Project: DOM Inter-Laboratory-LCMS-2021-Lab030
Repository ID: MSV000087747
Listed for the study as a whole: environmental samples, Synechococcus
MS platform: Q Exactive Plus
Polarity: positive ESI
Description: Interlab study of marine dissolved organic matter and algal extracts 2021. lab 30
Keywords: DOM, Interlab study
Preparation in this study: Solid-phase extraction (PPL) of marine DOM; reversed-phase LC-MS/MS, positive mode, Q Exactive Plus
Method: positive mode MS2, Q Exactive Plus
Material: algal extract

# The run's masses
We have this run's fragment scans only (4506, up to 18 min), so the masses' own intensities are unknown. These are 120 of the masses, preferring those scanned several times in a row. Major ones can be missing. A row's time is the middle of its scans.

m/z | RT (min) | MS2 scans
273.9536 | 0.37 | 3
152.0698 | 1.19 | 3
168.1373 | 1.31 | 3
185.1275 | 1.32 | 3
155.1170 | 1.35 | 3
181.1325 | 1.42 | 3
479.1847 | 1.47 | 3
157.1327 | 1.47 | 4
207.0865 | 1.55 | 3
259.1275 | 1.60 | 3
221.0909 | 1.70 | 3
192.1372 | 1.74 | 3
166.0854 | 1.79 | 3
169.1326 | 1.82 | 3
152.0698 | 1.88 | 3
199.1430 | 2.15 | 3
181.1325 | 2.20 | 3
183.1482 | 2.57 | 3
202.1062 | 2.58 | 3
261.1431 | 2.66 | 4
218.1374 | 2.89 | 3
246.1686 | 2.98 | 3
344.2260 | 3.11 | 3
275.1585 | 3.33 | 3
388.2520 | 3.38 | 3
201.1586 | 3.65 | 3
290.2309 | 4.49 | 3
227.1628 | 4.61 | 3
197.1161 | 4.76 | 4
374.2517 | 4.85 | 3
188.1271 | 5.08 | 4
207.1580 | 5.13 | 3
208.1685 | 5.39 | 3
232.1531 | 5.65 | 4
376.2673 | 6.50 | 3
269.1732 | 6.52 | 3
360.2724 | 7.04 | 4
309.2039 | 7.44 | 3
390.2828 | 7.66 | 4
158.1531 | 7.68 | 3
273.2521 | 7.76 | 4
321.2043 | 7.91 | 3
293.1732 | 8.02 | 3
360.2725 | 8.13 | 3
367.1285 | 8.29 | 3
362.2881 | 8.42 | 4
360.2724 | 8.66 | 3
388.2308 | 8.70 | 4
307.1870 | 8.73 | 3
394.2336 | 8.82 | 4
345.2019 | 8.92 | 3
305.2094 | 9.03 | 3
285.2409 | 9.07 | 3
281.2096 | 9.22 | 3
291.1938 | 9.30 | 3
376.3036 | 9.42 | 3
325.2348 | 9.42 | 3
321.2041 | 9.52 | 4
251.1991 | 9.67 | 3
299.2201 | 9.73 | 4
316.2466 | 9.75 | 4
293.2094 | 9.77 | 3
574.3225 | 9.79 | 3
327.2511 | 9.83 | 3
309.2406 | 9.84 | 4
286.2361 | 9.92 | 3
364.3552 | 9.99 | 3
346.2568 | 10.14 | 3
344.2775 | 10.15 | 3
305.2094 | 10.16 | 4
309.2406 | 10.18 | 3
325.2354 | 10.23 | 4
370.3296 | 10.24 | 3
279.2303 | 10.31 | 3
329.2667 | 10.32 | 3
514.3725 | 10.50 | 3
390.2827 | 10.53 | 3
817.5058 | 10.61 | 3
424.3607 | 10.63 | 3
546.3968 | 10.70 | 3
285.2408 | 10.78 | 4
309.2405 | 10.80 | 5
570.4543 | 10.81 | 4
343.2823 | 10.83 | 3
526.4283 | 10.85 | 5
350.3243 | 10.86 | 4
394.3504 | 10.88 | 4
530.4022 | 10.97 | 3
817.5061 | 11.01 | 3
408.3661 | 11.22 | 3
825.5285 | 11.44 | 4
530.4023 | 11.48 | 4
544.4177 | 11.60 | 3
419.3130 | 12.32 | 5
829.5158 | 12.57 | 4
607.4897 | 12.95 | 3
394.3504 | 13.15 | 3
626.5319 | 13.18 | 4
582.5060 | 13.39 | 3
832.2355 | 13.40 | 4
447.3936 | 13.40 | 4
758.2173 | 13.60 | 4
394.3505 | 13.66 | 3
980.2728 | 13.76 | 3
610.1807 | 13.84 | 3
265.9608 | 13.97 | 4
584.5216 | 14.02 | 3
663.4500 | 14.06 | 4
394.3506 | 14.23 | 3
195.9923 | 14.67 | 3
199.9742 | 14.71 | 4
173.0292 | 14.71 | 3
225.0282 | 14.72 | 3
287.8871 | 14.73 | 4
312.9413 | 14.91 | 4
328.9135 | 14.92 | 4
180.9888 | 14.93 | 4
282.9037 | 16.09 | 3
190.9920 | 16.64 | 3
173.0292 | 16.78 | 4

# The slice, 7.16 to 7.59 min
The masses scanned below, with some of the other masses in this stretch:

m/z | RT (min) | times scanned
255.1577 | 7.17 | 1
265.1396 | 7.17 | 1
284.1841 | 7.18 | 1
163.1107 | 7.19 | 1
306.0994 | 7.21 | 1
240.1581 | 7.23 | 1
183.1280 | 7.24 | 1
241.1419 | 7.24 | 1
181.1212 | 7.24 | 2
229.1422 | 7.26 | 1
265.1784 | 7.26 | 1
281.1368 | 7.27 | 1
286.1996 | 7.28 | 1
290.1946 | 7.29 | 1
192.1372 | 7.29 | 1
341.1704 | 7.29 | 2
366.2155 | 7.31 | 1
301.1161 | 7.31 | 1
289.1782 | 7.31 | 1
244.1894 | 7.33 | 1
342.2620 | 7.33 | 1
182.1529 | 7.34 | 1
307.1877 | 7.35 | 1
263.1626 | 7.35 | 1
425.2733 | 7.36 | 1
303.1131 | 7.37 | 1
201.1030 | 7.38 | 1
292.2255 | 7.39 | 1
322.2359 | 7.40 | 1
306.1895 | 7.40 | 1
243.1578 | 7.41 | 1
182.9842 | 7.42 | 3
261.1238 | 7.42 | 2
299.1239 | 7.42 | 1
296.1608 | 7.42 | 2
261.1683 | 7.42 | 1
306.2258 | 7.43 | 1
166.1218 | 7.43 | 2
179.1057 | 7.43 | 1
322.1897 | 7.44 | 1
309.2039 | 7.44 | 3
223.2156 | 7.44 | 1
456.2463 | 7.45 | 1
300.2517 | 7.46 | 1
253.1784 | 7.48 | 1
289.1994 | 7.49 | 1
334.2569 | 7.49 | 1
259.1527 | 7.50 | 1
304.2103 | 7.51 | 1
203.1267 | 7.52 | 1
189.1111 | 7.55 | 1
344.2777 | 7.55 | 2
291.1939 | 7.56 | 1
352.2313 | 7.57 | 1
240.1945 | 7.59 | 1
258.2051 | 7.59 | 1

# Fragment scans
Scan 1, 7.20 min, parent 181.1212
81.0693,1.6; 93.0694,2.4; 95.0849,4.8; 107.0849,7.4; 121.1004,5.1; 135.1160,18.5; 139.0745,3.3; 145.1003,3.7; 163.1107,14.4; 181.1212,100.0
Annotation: Putatively Dihydroactinidiolide (C11H16O2, [M+H]+): CC1(C)CCCC2(C)OC(=O)C=C12. Belongs to Benzofurans.
Peak formulas, by exact mass:
81.0693 = C6H9+
93.0694 = C7H9+ (C4H8O2 lost)
95.0849 = C7H11+ (C4H6O2 lost)
107.0849 = C8H11+ (C3H6O2 lost)
121.1004 = C9H13+ (C2H4O2 lost)
135.1160 = C10H15+ (CH2O2 lost)
139.0745 = C8H11O2+ (C3H6 lost)
145.1003 = C11H13+ (2 H2O lost)
163.1107 = C11H15O+ (H2O lost)
181.1212 = precursor

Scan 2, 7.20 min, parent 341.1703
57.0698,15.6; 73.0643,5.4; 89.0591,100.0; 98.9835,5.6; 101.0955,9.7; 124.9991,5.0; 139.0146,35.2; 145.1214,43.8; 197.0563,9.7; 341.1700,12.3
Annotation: Ion formula probably C14H30O7P+. (p = 0.75).
Peak formulas, by exact mass:
57.0698 = C4H9+
73.0643 = C4H9O+
89.0591 = C4H9O2+
98.9835 = H4O4P+
101.0955 = C6H13O+
124.9991 = C2H6O4P+
139.0146 = C3H8O4P+
145.1214 = C8H17O2+
197.0563 = C6H14O5P+
341.1700 = precursor

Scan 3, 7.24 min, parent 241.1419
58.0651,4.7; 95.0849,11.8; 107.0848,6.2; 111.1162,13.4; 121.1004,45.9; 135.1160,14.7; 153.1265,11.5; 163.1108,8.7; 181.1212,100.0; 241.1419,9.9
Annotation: C13H21O4+; most likely C13H20O4 as [M+H]+. No structure assigned. (p = 0.92).
Peak formulas, by exact mass:
95.0849 = C7H11+
107.0848 = C8H11+
111.1162 = C8H15+
121.1004 = C9H13+
135.1160 = C10H15+
153.1265 = C10H17O+ (C3H4O3 lost)
163.1108 = C11H15O+ (C2H6O3 lost)
181.1212 = C11H17O2+ (C2H4O2 lost)
241.1419 = precursor

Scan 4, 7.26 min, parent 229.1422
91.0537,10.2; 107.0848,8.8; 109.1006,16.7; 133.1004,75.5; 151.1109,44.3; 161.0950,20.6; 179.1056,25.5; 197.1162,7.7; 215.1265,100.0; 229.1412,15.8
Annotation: C12H21O4+; most likely C12H20O4 as [M+H]+. No structure assigned. (p = 0.99).
Peak formulas, by exact mass:
91.0537 = C7H7+
107.0848 = C8H11+
109.1006 = C8H13+
133.1004 = C10H13+
151.1109 = C10H15O+ (C2H6O3 lost)
161.0950 = C11H13O+
179.1056 = C11H15O2+
197.1162 = C11H17O3+ (CH4O lost)
215.1265 = C11H19O4+ (CH2 lost)
229.1412 = precursor

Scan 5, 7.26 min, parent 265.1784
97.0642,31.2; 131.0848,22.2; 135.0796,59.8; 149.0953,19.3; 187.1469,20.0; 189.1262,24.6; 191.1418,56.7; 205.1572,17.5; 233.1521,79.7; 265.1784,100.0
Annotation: C16H25O3+; most likely C16H24O3 as [M+H]+. No structure assigned. (p = 0.73).
Peak formulas, by exact mass:
97.0642 = C6H9O+
131.0848 = C10H11+
135.0796 = C9H11O+
149.0953 = C10H13O+
187.1469 = C14H19+ (C2H6O3 lost)
189.1262 = C13H17O+ (C3H8O2 lost)
191.1418 = C13H19O+ (C3H6O2 lost)
205.1572 = C14H21O+ (C2H4O2 lost)
233.1521 = C15H21O2+ (CH4O lost)
265.1784 = precursor

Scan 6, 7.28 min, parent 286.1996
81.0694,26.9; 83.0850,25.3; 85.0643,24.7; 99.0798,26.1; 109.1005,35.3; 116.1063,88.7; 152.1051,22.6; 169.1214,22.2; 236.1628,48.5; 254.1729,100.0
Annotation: The ion is C15H28NO4+. (p = 1.00).
Peak formulas, by exact mass:
81.0694 = C6H9+
83.0850 = C6H11+
85.0643 = C5H9O+
99.0798 = C6H11O+
109.1005 = C8H13+
152.1051 = C9H14NO+
169.1214 = C10H17O2+
236.1628 = C14H22NO2+
254.1729 = C14H24NO3+ (CH4O lost)

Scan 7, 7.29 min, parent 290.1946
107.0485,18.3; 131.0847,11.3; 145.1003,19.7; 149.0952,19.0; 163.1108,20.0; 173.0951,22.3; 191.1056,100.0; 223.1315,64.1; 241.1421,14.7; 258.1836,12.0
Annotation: C14H28NO5+; most likely C14H24O5 as [M+NH4]+. No structure assigned. (p = 0.97).
Peak formulas, by exact mass:
107.0485 = C7H7O+
131.0847 = C10H11+
145.1003 = C11H13+
149.0952 = C10H13O+
163.1108 = C11H15O+
173.0951 = C12H13O+
191.1056 = C12H15O2+
223.1315 = C13H19O3+
241.1421 = C13H21O4+
Possible structures for C14H24O5 [M+NH4]+ (probability):
dimethyl 4-oxododecanedioate, COC(=O)CCCCCCCC(=O)CCC(=O)OC: 6%
dimethyl 6-oxododecanedioate, COC(=O)CCCCCC(=O)CCCCC(=O)OC: 5%
none of these: 89%

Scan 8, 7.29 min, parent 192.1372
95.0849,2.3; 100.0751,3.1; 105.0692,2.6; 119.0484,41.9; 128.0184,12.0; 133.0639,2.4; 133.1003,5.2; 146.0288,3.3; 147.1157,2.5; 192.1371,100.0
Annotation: The ion is C12H18NO+. (p = 1.00). Likely class: Benzene and substituted derivatives.
Peak formulas, by exact mass:
95.0849 = C7H11+ (C5H7NO lost)
100.0751 = C5H10NO+ (C7H8 lost)
105.0692 = C8H9+ (C4H9NO lost)
119.0484 = C8H7O+ (C4H11N lost)
133.0639 = C9H9O+ (C3H9N lost)
133.1003 = C10H13+ (C2H5NO lost)
147.1157 = C11H15+ (CH3NO lost)
192.1371 = precursor

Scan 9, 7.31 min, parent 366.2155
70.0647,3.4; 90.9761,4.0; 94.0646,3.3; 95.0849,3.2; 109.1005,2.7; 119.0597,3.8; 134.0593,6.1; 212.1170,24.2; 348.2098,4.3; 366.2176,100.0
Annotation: Ion formula probably C22H28N3O2+. (p = 0.60).
Peak formulas, by exact mass:
70.0647 = C4H8N+
94.0646 = C6H8N+
95.0849 = C7H11+
109.1005 = C8H13+
119.0597 = C7H7N2+
134.0593 = C8H8NO+
212.1170 = C13H14N3+
366.2176 = precursor

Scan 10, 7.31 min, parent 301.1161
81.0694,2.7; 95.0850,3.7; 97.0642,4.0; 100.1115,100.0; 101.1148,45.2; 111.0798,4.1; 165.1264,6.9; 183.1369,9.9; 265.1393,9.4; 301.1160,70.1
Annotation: The ion is C13H23ClNaO4+. A better scan would help confirm this. Much of the strong signal is not assigned to this ion.

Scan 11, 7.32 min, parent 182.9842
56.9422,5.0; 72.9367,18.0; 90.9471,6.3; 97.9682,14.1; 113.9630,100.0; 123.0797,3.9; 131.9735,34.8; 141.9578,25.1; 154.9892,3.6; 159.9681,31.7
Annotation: Likely inorganic or metal-containing ion. (p = 0.80)

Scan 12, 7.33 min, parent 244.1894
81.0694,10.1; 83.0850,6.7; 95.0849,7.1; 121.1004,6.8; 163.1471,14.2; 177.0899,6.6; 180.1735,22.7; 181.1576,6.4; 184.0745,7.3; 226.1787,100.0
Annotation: C13H26NO3+; most likely C13H25NO3 as [M+H]+. No structure assigned. (p = 0.95). Likely class: Fatty Acyls.
Peak formulas, by exact mass:
81.0694 = C6H9+
83.0850 = C6H11+
95.0849 = C7H11+
121.1004 = C9H13+
163.1471 = C12H19+
180.1735 = C12H22N+ (CH2O2 + H2O lost)
181.1576 = C12H21O+ (CH5NO2 lost)
226.1787 = C13H24NO2+ (H2O lost)
Possible structures for C13H25NO3 [M+H]+ (probability):
13-amino-13-oxotridecanoic acid, NC(=O)CCCCCCCCCCCC(=O)O (in silico): 21%
none of these: 79%

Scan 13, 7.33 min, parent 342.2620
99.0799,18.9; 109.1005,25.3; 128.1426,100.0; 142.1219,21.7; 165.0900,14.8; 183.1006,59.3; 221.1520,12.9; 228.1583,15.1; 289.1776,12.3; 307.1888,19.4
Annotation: Ion formula probably C19H36NO4+. A better scan would help confirm this. (p = 0.75).
Peak formulas, by exact mass:
99.0799 = C6H11O+
109.1005 = C8H13+
128.1426 = C8H18N+
142.1219 = C8H16NO+
165.0900 = C10H13O2+
183.1006 = C10H15O3+
228.1583 = C12H22NO3+

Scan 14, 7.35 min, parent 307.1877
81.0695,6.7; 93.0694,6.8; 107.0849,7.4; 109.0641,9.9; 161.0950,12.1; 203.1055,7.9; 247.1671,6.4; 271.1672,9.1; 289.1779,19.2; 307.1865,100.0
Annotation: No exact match. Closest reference: FA 18:2;O3 ([M+H-2H2O]+ 293.2111), shifted by +13.9793 (+O -H2). 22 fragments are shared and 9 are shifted. That gives C18H27O4+. The scaffold is a hypothesis.
Peak formulas, by exact mass:
81.0695 = C6H9+
93.0694 = C7H9+
107.0849 = C8H11+
109.0641 = C7H9O+
161.0950 = C11H13O+
271.1672 = C18H23O2+ (2 H2O lost)
289.1779 = C18H25O3+ (H2O lost)
307.1865 = precursor

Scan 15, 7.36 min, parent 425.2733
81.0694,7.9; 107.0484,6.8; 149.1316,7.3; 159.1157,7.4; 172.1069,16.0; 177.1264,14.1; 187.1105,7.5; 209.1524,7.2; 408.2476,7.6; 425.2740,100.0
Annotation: The ion is C21H37N4O5+. (p = 0.95).
Peak formulas, by exact mass:
81.0694 = C6H9+
107.0484 = C7H7O+
149.1316 = C11H17+
159.1157 = C12H15+
172.1069 = C7H14N3O2+
177.1264 = C12H17O+
187.1105 = C13H15O+
209.1524 = C13H21O2+
408.2476 = C21H34N3O5+ (NH3 lost)
425.2740 = precursor

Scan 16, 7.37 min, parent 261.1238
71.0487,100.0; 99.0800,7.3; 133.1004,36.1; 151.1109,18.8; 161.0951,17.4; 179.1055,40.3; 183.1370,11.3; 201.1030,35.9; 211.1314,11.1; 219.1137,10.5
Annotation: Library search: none. Tentative formulas, best first: C12H22O4P+, score 0.31; C14H22KO2+, score 0.09. Neutral losses: C2H2O to 219.1137, C2H4O2 to 201.1030. Small ions: 151.1109 C10H15O+, 133.1004 C10H13+, 99.0800 C6H11O+, 71.0487 C4H7O+.

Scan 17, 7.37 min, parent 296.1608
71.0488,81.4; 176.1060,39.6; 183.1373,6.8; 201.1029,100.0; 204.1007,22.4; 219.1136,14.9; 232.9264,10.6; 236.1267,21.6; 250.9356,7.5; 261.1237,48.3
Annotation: Ion formula probably C13H27ClNO4+. Another ion of the same compound would help confirm this. (p = 0.63).
Peak formulas, by exact mass:
71.0488 = C4H7O+
183.1373 = C11H19O2+
201.1029 = C11H18ClO+
219.1136 = C11H20ClO2+ (C2H7NO2 lost)
261.1237 = C13H22ClO3+ (H2O + NH3 lost)

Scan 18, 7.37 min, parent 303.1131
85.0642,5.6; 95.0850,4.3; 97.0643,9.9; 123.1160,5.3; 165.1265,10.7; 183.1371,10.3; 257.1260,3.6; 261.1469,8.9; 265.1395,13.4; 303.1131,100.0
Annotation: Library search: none. No confident formula. Small ions: 165.1265 C11H17O+, 123.1160 C9H15+, 97.0643 C6H9O+, 95.0850 C7H11+, 85.0642 C5H9O+.

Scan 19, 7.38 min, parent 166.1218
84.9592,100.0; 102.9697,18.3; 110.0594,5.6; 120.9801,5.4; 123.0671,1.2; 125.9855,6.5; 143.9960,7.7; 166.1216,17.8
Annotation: Ion formula probably C10H16NO+. The call may need more than this one scan. Much of the strong signal is not assigned to this ion.

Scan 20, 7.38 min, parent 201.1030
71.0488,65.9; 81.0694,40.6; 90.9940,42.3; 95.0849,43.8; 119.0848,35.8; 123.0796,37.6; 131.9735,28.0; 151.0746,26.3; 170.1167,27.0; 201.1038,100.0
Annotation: Ion formula probably C11H18ClO+. (p = 0.77).
Peak formulas, by exact mass:
71.0488 = C4H7O+
81.0694 = C6H9+
90.9940 = C3H4ClO+
95.0849 = C7H11+
119.0848 = C9H11+
123.0796 = C8H11O+ (C3H7Cl lost)
201.1038 = precursor

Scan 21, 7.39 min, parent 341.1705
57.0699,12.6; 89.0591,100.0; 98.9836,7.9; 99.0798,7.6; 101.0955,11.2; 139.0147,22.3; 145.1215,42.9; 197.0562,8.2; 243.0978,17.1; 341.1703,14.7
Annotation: Ion formula probably C14H30O7P+. (p = 0.75).
Peak formulas, by exact mass:
57.0699 = C4H9+
89.0591 = C4H9O2+
98.9836 = H4O4P+
99.0798 = C6H11O+
101.0955 = C6H13O+
139.0147 = C3H8O4P+
145.1215 = C8H17O2+
197.0562 = C6H14O5P+
243.0978 = C8H20O6P+ (C6H10O lost)
341.1703 = precursor

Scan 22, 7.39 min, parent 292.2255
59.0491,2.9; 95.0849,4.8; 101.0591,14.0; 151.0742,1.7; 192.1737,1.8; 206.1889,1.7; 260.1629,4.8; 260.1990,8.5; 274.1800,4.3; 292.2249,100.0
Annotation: The ion is C18H30NO2+. (p = 0.95).
Peak formulas, by exact mass:
59.0491 = C3H7O+
95.0849 = C7H11+
101.0591 = C5H9O2+
151.0742 = C9H11O2+
192.1737 = C13H22N+
206.1889 = C14H24N+ (C4H6O2 lost)
260.1990 = C17H26NO+ (CH4O lost)
292.2249 = precursor

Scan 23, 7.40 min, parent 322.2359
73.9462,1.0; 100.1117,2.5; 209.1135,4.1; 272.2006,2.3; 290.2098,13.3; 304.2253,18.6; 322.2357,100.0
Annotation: C19H32NO3+; most likely C19H31NO3 as [M+H]+. No structure assigned. (p = 0.95).
Peak formulas, by exact mass:
100.1117 = C6H14N+
290.2098 = C18H28NO2+ (CH4O lost)
304.2253 = C19H30NO2+ (H2O lost)
322.2357 = precursor
Possible structures for C19H31NO3 [M+H]+ (probability):
Penicolinate D, COC(=O)c1ccc(CCCCCCCCCCC(C)O)cn1: 10%
CCCCCCCCC1CCC(O)c2[nH]c(C)c(OC)c(=O)c21: 3%
none of these: 87%

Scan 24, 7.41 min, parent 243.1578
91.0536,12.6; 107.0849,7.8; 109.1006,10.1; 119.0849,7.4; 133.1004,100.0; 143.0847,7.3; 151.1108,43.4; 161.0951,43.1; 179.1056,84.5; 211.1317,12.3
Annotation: C13H23O4+; most likely C13H22O4 as [M+H]+. No structure assigned. (p = 0.97).
Peak formulas, by exact mass:
91.0536 = C7H7+
107.0849 = C8H11+
109.1006 = C8H13+
119.0849 = C9H11+
133.1004 = C10H13+
143.0847 = C11H11+
151.1108 = C10H15O+ (C3H8O3 lost)
161.0951 = C11H13O+
179.1056 = C11H15O2+
211.1317 = C12H19O3+ (CH4O lost)
Possible structures for C13H22O4 [M+H]+ (probability):
dimethyl undec-3-enedioate, COC(=O)CC=CCCCCCCC(=O)OC: 26%
dimethyl 5-methylidenedecanedioate, C=C(CCCCC(=O)OC)CCCC(=O)OC: 5%
none of these: 69%

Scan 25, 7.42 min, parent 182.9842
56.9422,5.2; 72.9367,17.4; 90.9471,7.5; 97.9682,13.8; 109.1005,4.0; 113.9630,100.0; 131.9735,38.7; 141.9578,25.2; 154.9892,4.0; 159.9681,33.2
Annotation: Likely inorganic or metal-containing ion. (p = 0.80)

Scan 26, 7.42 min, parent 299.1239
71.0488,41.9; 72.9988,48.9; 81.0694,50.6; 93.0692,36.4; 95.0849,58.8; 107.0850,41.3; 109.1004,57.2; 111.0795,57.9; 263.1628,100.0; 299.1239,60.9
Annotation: C13H24KO5+; most likely C13H24O5 as [M+K]+. No structure assigned. Another ion of the same compound would help confirm this. (p = 0.89).
Peak formulas, by exact mass:
71.0488 = C4H7O+
81.0694 = C6H9+
93.0692 = C7H9+
95.0849 = C7H11+
107.0850 = C8H11+
109.1004 = C8H13+
111.0795 = C7H11O+
299.1239 = precursor

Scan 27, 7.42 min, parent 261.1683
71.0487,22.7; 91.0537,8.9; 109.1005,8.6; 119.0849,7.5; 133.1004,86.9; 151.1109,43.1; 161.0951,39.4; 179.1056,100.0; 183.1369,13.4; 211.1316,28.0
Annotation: Appears at about the same time as scan 26, and the two masses fit one molecule, C13H24O5, as [M+K]+ there and [M+H]+ here. That would make the ion C13H25O5+.
Peak formulas, by exact mass:
71.0487 = C4H7O+
91.0537 = C7H7+
109.1005 = C8H13+
119.0849 = C9H11+
133.1004 = C10H13+
151.1109 = C10H15O+
161.0951 = C11H13O+
179.1056 = C11H15O2+
183.1369 = C11H19O2+ (C2H6O3 lost)
211.1316 = C12H19O3+

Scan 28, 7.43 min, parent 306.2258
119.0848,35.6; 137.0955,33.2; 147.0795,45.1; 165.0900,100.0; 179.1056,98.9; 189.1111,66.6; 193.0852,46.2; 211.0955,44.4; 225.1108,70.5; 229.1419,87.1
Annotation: Ion formula probably C15H32NO5+. Another ion of the same compound would help confirm this. (p = 0.81).
Peak formulas, by exact mass:
119.0848 = C9H11+
137.0955 = C9H13O+
147.0795 = C10H11O+
165.0900 = C10H13O2+
189.1111 = C9H17O4+
229.1419 = C12H21O4+

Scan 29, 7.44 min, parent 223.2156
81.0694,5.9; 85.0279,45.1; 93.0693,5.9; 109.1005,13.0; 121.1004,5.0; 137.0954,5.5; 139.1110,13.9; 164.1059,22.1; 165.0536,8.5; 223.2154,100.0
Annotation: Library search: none. No confident formula. Small ions: 121.1004 C9H13+, 109.1005 C8H13+, 93.0693 C7H9+, 81.0694 C6H9+.

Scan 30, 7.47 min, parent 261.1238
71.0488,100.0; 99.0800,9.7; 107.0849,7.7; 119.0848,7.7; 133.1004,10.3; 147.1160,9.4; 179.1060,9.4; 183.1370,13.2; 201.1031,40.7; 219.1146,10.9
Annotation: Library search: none. Tentative formulas, best first: C12H22O4P+, score 0.17; C14H22KO2+, score 0.08. Neutral losses: C2H2O to 219.1146, C2H4O2 to 201.1031. Small ions: 147.1160 C11H15+, 133.1004 C10H13+, 119.0848 C9H11+, 107.0849 C8H11+, 99.0800 C6H11O+, 71.0488 C4H7O+.

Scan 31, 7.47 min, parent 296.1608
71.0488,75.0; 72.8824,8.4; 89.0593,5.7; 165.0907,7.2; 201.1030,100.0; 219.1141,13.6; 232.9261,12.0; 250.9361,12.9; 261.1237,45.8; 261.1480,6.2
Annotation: Ion formula probably C13H27ClNO4+. Another ion of the same compound would help confirm this. (p = 0.64).
Peak formulas, by exact mass:
71.0488 = C4H7O+
89.0593 = C4H9O2+
201.1030 = C11H18ClO+
219.1141 = C11H20ClO2+ (C2H7NO2 lost)
261.1237 = C13H22ClO3+ (H2O + NH3 lost)

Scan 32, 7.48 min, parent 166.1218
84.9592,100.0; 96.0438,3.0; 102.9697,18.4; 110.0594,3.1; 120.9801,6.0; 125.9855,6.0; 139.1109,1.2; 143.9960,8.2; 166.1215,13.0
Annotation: Ion formula probably C10H16NO+. The call may need more than this one scan. Much of the strong signal is not assigned to this ion.

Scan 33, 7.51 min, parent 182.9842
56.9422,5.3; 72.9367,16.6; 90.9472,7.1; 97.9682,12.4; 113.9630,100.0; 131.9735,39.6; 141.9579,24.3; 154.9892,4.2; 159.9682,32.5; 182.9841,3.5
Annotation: Likely inorganic or metal-containing ion. (p = 0.80)

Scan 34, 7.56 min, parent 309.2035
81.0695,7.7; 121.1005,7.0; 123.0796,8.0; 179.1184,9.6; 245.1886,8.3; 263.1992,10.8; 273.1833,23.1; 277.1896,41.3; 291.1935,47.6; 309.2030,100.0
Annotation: The ion is C18H29O4+. (p = 1.00).
Peak formulas, by exact mass:
81.0695 = C6H9+
121.1005 = C9H13+
123.0796 = C8H11O+
245.1886 = C17H25O+ (CH2O2 + H2O lost)
263.1992 = C17H27O2+ (CH2O2 lost)
273.1833 = C18H25O2+ (2 H2O lost)
291.1935 = C18H27O3+ (H2O lost)
309.2030 = precursor

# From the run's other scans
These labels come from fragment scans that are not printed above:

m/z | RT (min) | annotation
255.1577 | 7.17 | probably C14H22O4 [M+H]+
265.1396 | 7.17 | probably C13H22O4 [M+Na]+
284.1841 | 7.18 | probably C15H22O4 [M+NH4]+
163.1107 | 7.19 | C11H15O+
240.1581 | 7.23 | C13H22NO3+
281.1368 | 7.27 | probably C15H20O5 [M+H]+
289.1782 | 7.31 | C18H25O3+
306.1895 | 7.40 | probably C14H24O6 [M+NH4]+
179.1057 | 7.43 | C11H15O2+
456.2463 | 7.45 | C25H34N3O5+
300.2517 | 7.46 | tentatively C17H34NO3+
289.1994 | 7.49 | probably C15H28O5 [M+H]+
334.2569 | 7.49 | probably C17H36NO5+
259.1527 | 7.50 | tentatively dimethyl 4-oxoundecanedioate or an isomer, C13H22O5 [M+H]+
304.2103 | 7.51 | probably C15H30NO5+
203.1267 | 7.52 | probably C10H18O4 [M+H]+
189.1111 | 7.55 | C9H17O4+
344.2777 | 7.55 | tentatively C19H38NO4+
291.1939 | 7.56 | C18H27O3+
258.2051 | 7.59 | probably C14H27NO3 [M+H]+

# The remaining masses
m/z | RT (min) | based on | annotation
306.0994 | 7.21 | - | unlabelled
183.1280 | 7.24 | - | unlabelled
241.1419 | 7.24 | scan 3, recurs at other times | probably C13H20O4 [M+H]+ (perhaps background, or a peak's tail)
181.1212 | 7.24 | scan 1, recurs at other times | putatively Dihydroactinidiolide, C11H16O2 [M+H]+ (perhaps background, or a peak's tail)
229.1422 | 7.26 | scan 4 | probably C12H20O4 [M+H]+
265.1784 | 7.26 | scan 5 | probably C16H24O3 [M+H]+
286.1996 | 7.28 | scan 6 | C15H28NO4+
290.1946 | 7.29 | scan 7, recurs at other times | probably C14H24O5 [M+NH4]+ (perhaps background, or a peak's tail)
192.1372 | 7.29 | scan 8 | C12H18NO+
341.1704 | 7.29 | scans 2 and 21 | tentatively C14H30O7P+
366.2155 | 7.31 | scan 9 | tentatively C22H28N3O2+
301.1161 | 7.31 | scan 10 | probably C13H23ClNaO4+ (the spectrum may be mixed)
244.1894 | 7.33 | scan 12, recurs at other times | probably C13H25NO3 [M+H]+ (perhaps background, or a peak's tail)
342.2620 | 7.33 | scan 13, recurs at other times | tentatively C19H36NO4+ (perhaps background, or a peak's tail)
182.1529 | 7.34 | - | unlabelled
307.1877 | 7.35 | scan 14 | C18H27O4+
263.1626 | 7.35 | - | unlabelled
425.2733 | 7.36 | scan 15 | C21H37N4O5+
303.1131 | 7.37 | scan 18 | unlabelled
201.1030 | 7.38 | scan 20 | tentatively C11H18ClO+
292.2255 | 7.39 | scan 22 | C18H30NO2+
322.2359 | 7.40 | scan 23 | probably C19H31NO3 [M+H]+
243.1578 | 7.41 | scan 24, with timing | probably [M+H-H2O]+ of the molecule that gives 261.1683 (C13H24O5)
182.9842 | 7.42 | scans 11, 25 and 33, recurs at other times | probably an inorganic or metal-containing ion (perhaps background, or a peak's tail)
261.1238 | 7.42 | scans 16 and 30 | unlabelled
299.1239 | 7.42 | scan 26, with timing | probably [M+K]+ of the molecule that gives 261.1683 (C13H24O5)
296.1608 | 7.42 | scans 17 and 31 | tentatively C13H27ClNO4+
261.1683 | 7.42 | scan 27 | probably C13H24O5 [M+H]+
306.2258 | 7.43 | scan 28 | tentatively C15H32NO5+
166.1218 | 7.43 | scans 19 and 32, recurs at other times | tentatively C10H16NO+ (the spectrum may be mixed) (perhaps background, or a peak's tail)
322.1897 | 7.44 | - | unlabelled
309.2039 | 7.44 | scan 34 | C18H29O4+
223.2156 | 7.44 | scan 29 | unlabelled
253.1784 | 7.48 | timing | probably [M+H-2H2O]+ of the molecule that gives 289.1994 (C15H28O5)
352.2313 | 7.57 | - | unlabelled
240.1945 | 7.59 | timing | probably [M+H-H2O]+ of the molecule that gives 258.2051 (C14H27NO3)

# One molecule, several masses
- At 7.42 min, 3 masses probably come from one molecule, C13H24O5: 261.1683 [M+H]+, 299.1239 [M+K]+ and 243.1578 [M+H-H2O]+.
- At 7.49 min, 2 masses probably come from one molecule, C15H28O5: 289.1994 [M+H]+ and 253.1784 [M+H-2H2O]+.
- At 7.59 min, 2 masses probably come from one molecule, C14H27NO3: 258.2051 [M+H]+ and 240.1945 [M+H-H2O]+.